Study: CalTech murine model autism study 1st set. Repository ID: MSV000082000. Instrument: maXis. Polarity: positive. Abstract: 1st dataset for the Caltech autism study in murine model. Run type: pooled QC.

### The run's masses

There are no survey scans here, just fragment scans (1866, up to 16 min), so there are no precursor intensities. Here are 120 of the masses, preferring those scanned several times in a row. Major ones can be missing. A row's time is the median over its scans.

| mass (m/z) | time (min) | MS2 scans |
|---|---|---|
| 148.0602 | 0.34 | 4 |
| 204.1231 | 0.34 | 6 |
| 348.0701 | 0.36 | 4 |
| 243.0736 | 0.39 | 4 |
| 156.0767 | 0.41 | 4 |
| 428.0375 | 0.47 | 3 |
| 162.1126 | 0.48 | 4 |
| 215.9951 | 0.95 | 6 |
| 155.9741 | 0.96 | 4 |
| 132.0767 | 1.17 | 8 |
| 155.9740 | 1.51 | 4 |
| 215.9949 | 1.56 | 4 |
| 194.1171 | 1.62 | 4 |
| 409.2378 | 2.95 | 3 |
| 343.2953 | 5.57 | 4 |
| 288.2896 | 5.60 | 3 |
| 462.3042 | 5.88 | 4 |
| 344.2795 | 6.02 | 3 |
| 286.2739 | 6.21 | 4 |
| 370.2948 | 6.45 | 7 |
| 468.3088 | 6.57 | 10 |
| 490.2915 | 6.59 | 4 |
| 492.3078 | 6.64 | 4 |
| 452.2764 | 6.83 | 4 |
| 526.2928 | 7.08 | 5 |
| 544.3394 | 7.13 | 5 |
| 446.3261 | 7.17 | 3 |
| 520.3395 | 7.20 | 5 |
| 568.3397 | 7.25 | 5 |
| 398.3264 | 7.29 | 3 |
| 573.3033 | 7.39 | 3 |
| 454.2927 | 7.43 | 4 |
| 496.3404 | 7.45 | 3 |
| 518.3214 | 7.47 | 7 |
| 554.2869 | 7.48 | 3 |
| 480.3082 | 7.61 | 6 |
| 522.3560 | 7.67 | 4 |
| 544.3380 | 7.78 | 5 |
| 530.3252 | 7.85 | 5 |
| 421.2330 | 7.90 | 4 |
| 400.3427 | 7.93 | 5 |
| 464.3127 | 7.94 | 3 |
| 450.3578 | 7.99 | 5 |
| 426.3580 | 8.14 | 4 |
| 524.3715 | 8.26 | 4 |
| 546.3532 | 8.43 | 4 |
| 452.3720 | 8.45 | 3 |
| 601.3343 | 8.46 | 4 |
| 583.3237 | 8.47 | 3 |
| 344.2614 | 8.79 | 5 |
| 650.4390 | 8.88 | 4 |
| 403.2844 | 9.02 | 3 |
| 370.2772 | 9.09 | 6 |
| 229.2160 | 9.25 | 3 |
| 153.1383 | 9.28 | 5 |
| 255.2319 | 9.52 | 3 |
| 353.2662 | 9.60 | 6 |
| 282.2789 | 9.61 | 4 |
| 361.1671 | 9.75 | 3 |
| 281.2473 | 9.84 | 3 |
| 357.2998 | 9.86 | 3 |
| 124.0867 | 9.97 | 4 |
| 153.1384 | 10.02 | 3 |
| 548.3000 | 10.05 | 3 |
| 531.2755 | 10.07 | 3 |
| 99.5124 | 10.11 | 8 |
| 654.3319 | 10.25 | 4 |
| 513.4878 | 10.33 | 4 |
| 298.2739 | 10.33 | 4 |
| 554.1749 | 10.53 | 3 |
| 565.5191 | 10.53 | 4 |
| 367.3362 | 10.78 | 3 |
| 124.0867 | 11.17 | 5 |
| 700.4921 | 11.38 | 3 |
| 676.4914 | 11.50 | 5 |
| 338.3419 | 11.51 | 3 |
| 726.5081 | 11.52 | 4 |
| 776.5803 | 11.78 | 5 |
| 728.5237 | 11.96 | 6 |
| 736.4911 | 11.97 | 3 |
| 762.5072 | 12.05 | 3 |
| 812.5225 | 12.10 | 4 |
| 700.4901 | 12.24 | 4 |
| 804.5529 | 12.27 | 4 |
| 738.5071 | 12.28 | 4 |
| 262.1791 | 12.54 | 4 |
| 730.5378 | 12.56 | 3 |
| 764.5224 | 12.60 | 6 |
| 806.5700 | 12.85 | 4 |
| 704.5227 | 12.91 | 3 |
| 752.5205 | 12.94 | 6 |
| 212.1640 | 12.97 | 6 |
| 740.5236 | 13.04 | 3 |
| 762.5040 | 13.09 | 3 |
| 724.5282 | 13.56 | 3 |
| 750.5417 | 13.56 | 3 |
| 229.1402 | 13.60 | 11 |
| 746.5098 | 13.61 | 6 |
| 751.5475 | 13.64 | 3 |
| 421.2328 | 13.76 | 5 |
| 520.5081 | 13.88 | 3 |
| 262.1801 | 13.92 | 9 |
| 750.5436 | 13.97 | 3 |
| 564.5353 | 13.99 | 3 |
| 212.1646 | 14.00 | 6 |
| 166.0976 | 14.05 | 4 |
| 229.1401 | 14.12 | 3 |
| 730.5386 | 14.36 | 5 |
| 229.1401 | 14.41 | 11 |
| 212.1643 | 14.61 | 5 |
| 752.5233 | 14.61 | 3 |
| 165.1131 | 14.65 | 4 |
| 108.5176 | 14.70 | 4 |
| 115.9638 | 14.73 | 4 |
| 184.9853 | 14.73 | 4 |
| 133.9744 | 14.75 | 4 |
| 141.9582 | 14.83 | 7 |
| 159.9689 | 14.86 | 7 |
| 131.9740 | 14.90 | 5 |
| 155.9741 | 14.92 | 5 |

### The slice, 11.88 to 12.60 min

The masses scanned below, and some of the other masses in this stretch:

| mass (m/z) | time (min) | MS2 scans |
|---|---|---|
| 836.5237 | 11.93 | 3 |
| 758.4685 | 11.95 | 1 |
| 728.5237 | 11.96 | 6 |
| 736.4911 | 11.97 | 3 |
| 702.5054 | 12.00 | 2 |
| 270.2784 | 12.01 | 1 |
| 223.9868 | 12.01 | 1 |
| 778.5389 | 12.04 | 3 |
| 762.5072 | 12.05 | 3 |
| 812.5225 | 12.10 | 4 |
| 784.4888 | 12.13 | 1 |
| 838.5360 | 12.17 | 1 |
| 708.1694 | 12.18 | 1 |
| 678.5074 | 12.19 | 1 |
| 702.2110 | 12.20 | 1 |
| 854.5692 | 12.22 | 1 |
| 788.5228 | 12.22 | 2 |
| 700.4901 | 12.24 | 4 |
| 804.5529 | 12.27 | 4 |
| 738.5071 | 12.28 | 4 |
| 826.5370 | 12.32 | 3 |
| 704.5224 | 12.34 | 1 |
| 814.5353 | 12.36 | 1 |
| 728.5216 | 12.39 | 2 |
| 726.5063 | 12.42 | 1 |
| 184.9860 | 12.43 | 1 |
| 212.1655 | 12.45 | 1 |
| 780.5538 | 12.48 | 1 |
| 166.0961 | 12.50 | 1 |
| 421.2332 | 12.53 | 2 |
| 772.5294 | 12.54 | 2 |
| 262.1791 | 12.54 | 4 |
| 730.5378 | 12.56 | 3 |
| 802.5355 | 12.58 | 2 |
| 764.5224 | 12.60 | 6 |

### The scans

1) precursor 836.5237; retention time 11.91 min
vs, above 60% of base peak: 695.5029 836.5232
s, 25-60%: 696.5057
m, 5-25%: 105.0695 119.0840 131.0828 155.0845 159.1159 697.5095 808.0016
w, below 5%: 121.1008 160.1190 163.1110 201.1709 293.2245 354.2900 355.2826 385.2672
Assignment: phosphatidylethanolamine; PE 44:12; C49H74NO8P; [M+H]+. Only the total of carbons and double bonds is known.
Fragment ions: 836.5232 precursor; 695.5029 C47H67O4+ loss of C2H8NO4P; 355.2826 C21H39O4+; 163.1110 C11H15O+; 159.1159 C12H15+; 155.0845 C12H11+; 121.1008 C9H13+; 105.0695 C8H9+

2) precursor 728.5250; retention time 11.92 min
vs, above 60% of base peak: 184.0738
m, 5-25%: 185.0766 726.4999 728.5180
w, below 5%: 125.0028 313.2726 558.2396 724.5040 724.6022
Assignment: Fragments are those of a phosphatidylcholine. Mass fits PC 32:3, C40H74NO8P, as [M+H]+. Only the total of carbons and double bonds is known.
Fragment ions: 728.5180 precursor; 313.2726 C19H37O3+; 184.0738 C5H15NO4P+

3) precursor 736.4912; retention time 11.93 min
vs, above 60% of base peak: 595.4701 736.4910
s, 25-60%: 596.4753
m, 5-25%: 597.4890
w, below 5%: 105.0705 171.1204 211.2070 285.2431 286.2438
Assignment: Lipid: PE 36:6 (C41H70NO8P, [M+H]+). Only the total of carbons and double bonds is known.
Fragment ions: 736.4910 precursor; 597.4890 C39H65O4+ loss of C2H6NO4P

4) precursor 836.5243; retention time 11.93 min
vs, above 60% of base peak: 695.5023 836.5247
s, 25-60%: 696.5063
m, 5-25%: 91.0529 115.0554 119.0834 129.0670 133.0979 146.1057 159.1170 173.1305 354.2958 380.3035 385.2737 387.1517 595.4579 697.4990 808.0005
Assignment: phosphatidylethanolamine; PE 44:12; C49H74NO8P; [M+H]+. Only the total of carbons and double bonds is known.
Fragment ions: 836.5247 precursor; 695.5023 C47H67O4+ loss of C2H8NO4P; 159.1170 C12H15+

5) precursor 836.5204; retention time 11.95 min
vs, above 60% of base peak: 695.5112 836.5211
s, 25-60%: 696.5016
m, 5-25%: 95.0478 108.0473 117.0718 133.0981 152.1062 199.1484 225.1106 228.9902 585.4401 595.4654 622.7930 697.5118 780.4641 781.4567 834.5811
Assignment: Ion formula probably C49H75NO8P+.

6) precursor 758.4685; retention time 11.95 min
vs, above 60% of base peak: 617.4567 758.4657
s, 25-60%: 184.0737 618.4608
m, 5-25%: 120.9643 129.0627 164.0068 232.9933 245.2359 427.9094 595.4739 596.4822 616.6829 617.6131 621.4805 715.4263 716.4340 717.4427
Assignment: Comes out with scan 3, and together they fit one molecule, C41H70NO8P, as [M+H]+ there and [M+Na]+ here. Going by this scan only: No confident formula. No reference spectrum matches.

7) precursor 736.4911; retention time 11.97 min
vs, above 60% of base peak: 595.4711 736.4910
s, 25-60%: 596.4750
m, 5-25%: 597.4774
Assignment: Level 3: PE 36:6 | C41H70NO8P | [M+H]+. Sum composition; the individual chains are not resolved.
Fragment ions: 736.4910 precursor; 595.4711 C39H63O4+ loss of C2H8NO4P

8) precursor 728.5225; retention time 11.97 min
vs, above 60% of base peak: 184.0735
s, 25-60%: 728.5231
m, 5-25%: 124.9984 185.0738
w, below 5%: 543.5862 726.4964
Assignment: PC 32:3, C40H74NO8P, [M+H]+; phosphatidylcholine by its class-specific fragments. Sum composition; the individual chains are not resolved.
Fragment ions: 728.5231 precursor; 184.0735 C5H15NO4P+

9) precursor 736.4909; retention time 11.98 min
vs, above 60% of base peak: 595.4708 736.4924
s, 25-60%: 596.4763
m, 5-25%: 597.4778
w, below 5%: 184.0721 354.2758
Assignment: Fragments are those of a phosphatidylethanolamine. Mass fits PE 36:6, C41H70NO8P, as [M+H]+.
Fragment ions: 736.4924 precursor; 595.4708 C39H63O4+ loss of C2H8NO4P; 354.2758 C17H41NO4P+

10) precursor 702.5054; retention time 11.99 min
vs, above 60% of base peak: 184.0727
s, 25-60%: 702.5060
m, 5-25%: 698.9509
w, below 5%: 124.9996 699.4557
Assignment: [M+H]+ of PC 30:2, C38H72NO8P (rule-based lipid annotation).
Fragment ions: 702.5060 precursor; 184.0727 C5H15NO4P+

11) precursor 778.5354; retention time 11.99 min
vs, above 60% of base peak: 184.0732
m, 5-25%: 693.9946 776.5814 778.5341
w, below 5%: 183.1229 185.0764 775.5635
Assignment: Fragments are those of a phosphatidylcholine. Mass fits PC 36:6, C44H76NO8P, as [M+H]+. Sum composition; the individual chains are not resolved.
Fragment ions: 778.5341 precursor; 184.0732 C5H15NO4P+

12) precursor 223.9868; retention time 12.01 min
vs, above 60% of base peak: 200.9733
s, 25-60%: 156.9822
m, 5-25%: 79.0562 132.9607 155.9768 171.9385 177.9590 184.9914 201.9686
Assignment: Likely inorganic or metal-containing ion.

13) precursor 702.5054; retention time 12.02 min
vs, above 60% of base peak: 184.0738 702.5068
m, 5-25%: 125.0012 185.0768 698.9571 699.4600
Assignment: Lipid: PC 30:2 (C38H72NO8P, [M+H]+). Only the total of carbons and double bonds is known.
Fragment ions: 702.5068 precursor; 184.0738 C5H15NO4P+

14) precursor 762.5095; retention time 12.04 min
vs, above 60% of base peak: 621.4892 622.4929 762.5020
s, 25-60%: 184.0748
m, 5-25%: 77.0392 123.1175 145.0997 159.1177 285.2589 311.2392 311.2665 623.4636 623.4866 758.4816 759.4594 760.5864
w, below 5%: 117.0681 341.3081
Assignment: Ion formula C43H73NO8P+; adduct and structure open. Class: Glycerophospholipids.
Fragment ions: 762.5020 precursor; 621.4892 C41H65O4+ loss of C2H8NO4P; 285.2589 C21H33+; 184.0748 C12H10NO+; 159.1177 C12H15+; 123.1175 C9H15+; 77.0392 C6H5+

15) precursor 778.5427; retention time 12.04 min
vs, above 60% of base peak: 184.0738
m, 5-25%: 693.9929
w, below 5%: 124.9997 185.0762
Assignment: Likely formula C44H76NO8P ([M+H]+, ion C44H77NO8P+). Class: Glycerophospholipids.
Fragment ions: 184.0738 C5H15NO4P+; 124.9997 C2H6O4P+

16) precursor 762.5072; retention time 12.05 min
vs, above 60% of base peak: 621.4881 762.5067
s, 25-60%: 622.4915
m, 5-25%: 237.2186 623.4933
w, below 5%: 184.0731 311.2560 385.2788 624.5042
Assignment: [M+H]+ of PE 38:7, C43H72NO8P (rule-based lipid annotation). Sum composition; the individual chains are not resolved.
Fragment ions: 762.5067 precursor; 621.4881 C41H65O4+ loss of C2H8NO4P

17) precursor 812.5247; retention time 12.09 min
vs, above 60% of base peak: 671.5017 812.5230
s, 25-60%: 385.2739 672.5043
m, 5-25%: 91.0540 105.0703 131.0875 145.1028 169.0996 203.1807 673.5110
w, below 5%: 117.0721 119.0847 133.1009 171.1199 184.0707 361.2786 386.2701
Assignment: Level 3: PE 42:10 | C47H74NO8P | [M+H]+. Sum composition; the individual chains are not resolved.
Fragment ions: 812.5230 precursor; 386.2701 C24H36NO3+; 203.1807 C15H23+; 169.0996 C6H18O3P+; 133.1009 C10H13+; 119.0847 C9H11+; 105.0703 C8H9+; 91.0540 C7H7+

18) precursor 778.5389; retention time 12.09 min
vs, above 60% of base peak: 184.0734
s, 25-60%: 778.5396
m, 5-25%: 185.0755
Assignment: phosphatidylcholine; PC 36:6; C44H76NO8P; [M+H]+.
Fragment ions: 778.5396 precursor; 184.0734 C5H15NO4P+

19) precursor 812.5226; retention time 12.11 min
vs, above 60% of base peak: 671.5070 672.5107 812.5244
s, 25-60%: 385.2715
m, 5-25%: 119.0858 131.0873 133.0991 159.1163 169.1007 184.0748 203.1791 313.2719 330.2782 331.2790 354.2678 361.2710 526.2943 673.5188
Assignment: Ion formula C47H75NO8P+; adduct and structure open. Class: Glycerophospholipids.
Fragment ions: 812.5244 precursor; 673.5188 C45H69O4+ loss of C2H6NO4P; 672.5107 C41H71NO4P+ loss of C6H4O4; 671.5070 C45H67O4+ loss of C2H8NO4P; 526.2943 C27H45NO7P+; 361.2710 C23H37O3+; 330.2782 C22H36NO+; 313.2719 C19H37O3+; 203.1791 C15H23+; 184.0748 C12H10NO+; 169.1007 C13H13+; 159.1163 C12H15+; 119.0858 C9H11+

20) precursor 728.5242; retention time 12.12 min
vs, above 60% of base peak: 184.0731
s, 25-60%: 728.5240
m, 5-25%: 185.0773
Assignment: [M+H]+ of PC 32:3, C40H74NO8P (rule-based lipid annotation).
Fragment ions: 728.5240 precursor; 184.0731 C5H15NO4P+

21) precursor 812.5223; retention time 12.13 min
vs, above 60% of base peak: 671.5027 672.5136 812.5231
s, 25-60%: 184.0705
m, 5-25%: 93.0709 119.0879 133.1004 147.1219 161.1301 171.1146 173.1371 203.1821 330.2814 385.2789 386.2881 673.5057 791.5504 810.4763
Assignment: Ion formula C47H75NO8P+; adduct and structure open. Class: Glycerophospholipids.
Fragment ions: 812.5231 precursor; 672.5136 C41H71NO4P+ loss of C6H4O4; 671.5027 C45H67O4+ loss of C2H8NO4P; 386.2881 C21H40NO5+; 385.2789 C28H35N+•; 330.2814 C22H36NO+; 133.1004 C10H13+; 93.0709 C7H9+

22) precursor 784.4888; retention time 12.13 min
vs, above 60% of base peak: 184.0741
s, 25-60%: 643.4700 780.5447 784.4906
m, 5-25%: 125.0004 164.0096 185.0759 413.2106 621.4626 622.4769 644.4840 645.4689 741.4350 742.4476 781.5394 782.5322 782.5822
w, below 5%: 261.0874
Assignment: Elutes with scan 16, and the two masses fit one molecule, C43H72NO8P, as [M+H]+ there and [M+Na]+ here. So this ion is probably C43H72NNaO8P+.
Fragment ions: 784.4906 precursor; 741.4350 C40H65NNaO8P+•

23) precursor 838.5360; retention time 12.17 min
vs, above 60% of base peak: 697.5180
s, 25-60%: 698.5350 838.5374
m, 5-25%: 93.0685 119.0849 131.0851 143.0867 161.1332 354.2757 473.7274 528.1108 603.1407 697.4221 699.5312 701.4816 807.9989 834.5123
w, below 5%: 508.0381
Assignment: [M+H]+ of PE 44:11, C49H76NO8P (rule-based lipid annotation). Only the total of carbons and double bonds is known.
Fragment ions: 838.5374 precursor; 697.5180 C47H69O4+ loss of C2H8NO4P; 697.4221 C41H62O7P+ loss of C8H15NO; 354.2757 C17H41NO4P+; 161.1332 C12H17+; 131.0851 C10H11+; 119.0849 C9H11+

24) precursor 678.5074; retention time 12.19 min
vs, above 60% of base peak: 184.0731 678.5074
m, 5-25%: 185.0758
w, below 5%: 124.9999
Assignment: Likely formula C36H72NO8P ([M+H]+, ion C36H73NO8P+). Class: Glycerophospholipids.
Fragment ions: 678.5074 precursor; 184.0731 C5H15NO4P+

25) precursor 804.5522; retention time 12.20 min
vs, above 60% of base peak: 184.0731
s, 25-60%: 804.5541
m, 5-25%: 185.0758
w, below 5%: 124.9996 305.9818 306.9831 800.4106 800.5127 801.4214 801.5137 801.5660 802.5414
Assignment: phosphatidylcholine; PC 38:7; C46H78NO8P; [M+H]+. Only the total of carbons and double bonds is known.
Fragment ions: 804.5541 precursor; 184.0731 C5H15NO4P+

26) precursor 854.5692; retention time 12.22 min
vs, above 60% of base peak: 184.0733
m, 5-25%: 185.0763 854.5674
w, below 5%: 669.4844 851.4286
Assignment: PC 42:10, C50H80NO8P, [M+H]+; phosphatidylcholine by its class-specific fragments. Sum composition; the individual chains are not resolved.
Fragment ions: 854.5674 precursor; 184.0733 C5H15NO4P+

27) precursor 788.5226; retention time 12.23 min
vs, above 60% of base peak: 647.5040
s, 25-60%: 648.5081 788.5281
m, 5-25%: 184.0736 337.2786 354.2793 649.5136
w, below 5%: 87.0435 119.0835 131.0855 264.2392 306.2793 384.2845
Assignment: Ion formula C45H75NO8P+; adduct and structure open. Class: Glycerophospholipids.
Fragment ions: 788.5281 precursor; 647.5040 C43H67O4+ loss of C2H8NO4P; 384.2845 C18H43NO5P+; 354.2793 C24H36NO+; 306.2793 C20H36NO+; 184.0736 C5H15NO4P+

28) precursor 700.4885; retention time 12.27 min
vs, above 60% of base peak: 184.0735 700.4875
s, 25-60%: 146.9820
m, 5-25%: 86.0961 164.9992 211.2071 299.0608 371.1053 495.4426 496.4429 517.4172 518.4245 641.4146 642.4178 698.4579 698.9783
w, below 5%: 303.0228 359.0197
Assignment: Comes out with scan 24, and the two masses fit one molecule, C36H72NO8P, as [M+H]+ there and [M+Na]+ here. That would make the ion C36H72NNaO8P+.
Fragment ions: 700.4875 precursor; 641.4146 C33H63NaO8P+ loss of C3H9N; 495.4426 C31H59O4+; 211.2071 C14H27O+; 146.9820 C2H5NaO4P+; 86.0961 C5H12N+

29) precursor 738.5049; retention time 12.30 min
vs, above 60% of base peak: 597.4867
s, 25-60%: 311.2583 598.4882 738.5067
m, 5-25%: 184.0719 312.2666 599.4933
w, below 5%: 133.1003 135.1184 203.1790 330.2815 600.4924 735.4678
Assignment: Ion formula C41H73NO8P+; adduct and structure open. Class: Glycerophospholipids.
Fragment ions: 738.5067 precursor; 597.4867 C39H65O4+ loss of C2H8NO4P; 312.2666 C22H34N+; 311.2583 C19H35O3+; 203.1790 C15H23+; 184.0719 C5H15NO4P+

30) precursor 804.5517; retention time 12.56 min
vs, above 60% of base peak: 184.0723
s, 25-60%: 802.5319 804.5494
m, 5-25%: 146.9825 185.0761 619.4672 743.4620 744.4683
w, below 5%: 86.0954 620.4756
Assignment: Likely formula C46H78NO8P ([M+H]+, ion C46H79NO8P+). Class: Glycerophospholipids.
Fragment ions: 804.5494 precursor; 184.0723 C5H15NO4P+

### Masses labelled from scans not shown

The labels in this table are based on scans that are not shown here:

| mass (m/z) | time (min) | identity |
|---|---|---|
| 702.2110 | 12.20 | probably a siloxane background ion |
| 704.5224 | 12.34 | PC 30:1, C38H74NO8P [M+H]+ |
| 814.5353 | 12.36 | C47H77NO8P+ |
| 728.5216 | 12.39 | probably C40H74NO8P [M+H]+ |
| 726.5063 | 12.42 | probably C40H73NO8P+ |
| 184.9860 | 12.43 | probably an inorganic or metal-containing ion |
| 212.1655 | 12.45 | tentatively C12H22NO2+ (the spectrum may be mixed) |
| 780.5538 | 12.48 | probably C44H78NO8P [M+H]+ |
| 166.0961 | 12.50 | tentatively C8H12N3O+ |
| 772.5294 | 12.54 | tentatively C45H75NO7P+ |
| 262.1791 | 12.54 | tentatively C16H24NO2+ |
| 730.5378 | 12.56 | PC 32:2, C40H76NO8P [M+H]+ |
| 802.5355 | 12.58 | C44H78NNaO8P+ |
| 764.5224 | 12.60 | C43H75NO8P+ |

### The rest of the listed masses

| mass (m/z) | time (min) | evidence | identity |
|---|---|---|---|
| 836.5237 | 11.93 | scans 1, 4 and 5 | PE 44:12, C49H74NO8P [M+H]+ |
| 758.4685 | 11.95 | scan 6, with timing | probably [M+Na]+ of the molecule that gives 736.4911 (PE 36:6) |
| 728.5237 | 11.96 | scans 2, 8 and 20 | PC 32:3, C40H74NO8P [M+H]+ |
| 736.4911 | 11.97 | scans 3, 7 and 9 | PE 36:6, C41H70NO8P [M+H]+ |
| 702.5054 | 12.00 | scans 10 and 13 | PC 30:2, C38H72NO8P [M+H]+ |
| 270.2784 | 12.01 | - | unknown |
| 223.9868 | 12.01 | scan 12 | probably an inorganic or metal-containing ion |
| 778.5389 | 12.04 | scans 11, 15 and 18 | PC 36:6, C44H76NO8P [M+H]+ |
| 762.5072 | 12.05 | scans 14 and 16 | PE 38:7, C43H72NO8P [M+H]+ |
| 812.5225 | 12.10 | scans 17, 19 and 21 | PE 42:10, C47H74NO8P [M+H]+ |
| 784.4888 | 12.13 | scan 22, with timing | probably [M+Na]+ of the molecule that gives 762.5072 (PE 38:7) |
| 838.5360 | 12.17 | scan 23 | PE 44:11, C49H76NO8P [M+H]+ |
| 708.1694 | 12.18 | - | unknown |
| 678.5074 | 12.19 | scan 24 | probably C36H72NO8P [M+H]+ |
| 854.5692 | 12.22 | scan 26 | PC 42:10, C50H80NO8P [M+H]+ |
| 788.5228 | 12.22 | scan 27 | C45H75NO8P+ |
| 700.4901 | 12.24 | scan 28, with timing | probably [M+Na]+ of the molecule that gives 678.5074 (C36H72NO8P) |
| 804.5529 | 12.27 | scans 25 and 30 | PC 38:7, C46H78NO8P [M+H]+ |
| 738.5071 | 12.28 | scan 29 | C41H73NO8P+ |
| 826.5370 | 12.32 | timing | probably [M+Na]+ of the molecule that gives 804.5529 (PC 38:7) |
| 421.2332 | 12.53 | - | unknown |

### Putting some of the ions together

- At 11.97 min, 2 masses probably come from one molecule, PE 36:6 (C41H70NO8P): 736.4911 [M+H]+ and 758.4685 [M+Na]+.
- At 12.05 min, 2 masses probably come from one molecule, PE 38:7 (C43H72NO8P): 762.5072 [M+H]+ and 784.4888 [M+Na]+.
- At 12.19 min, 2 masses probably come from one molecule, C36H72NO8P: 678.5074 [M+H]+ and 700.4901 [M+Na]+.
- At 12.27 min, 2 masses probably come from one molecule, PC 38:7 (C46H78NO8P): 804.5529 [M+H]+ and 826.5370 [M+Na]+.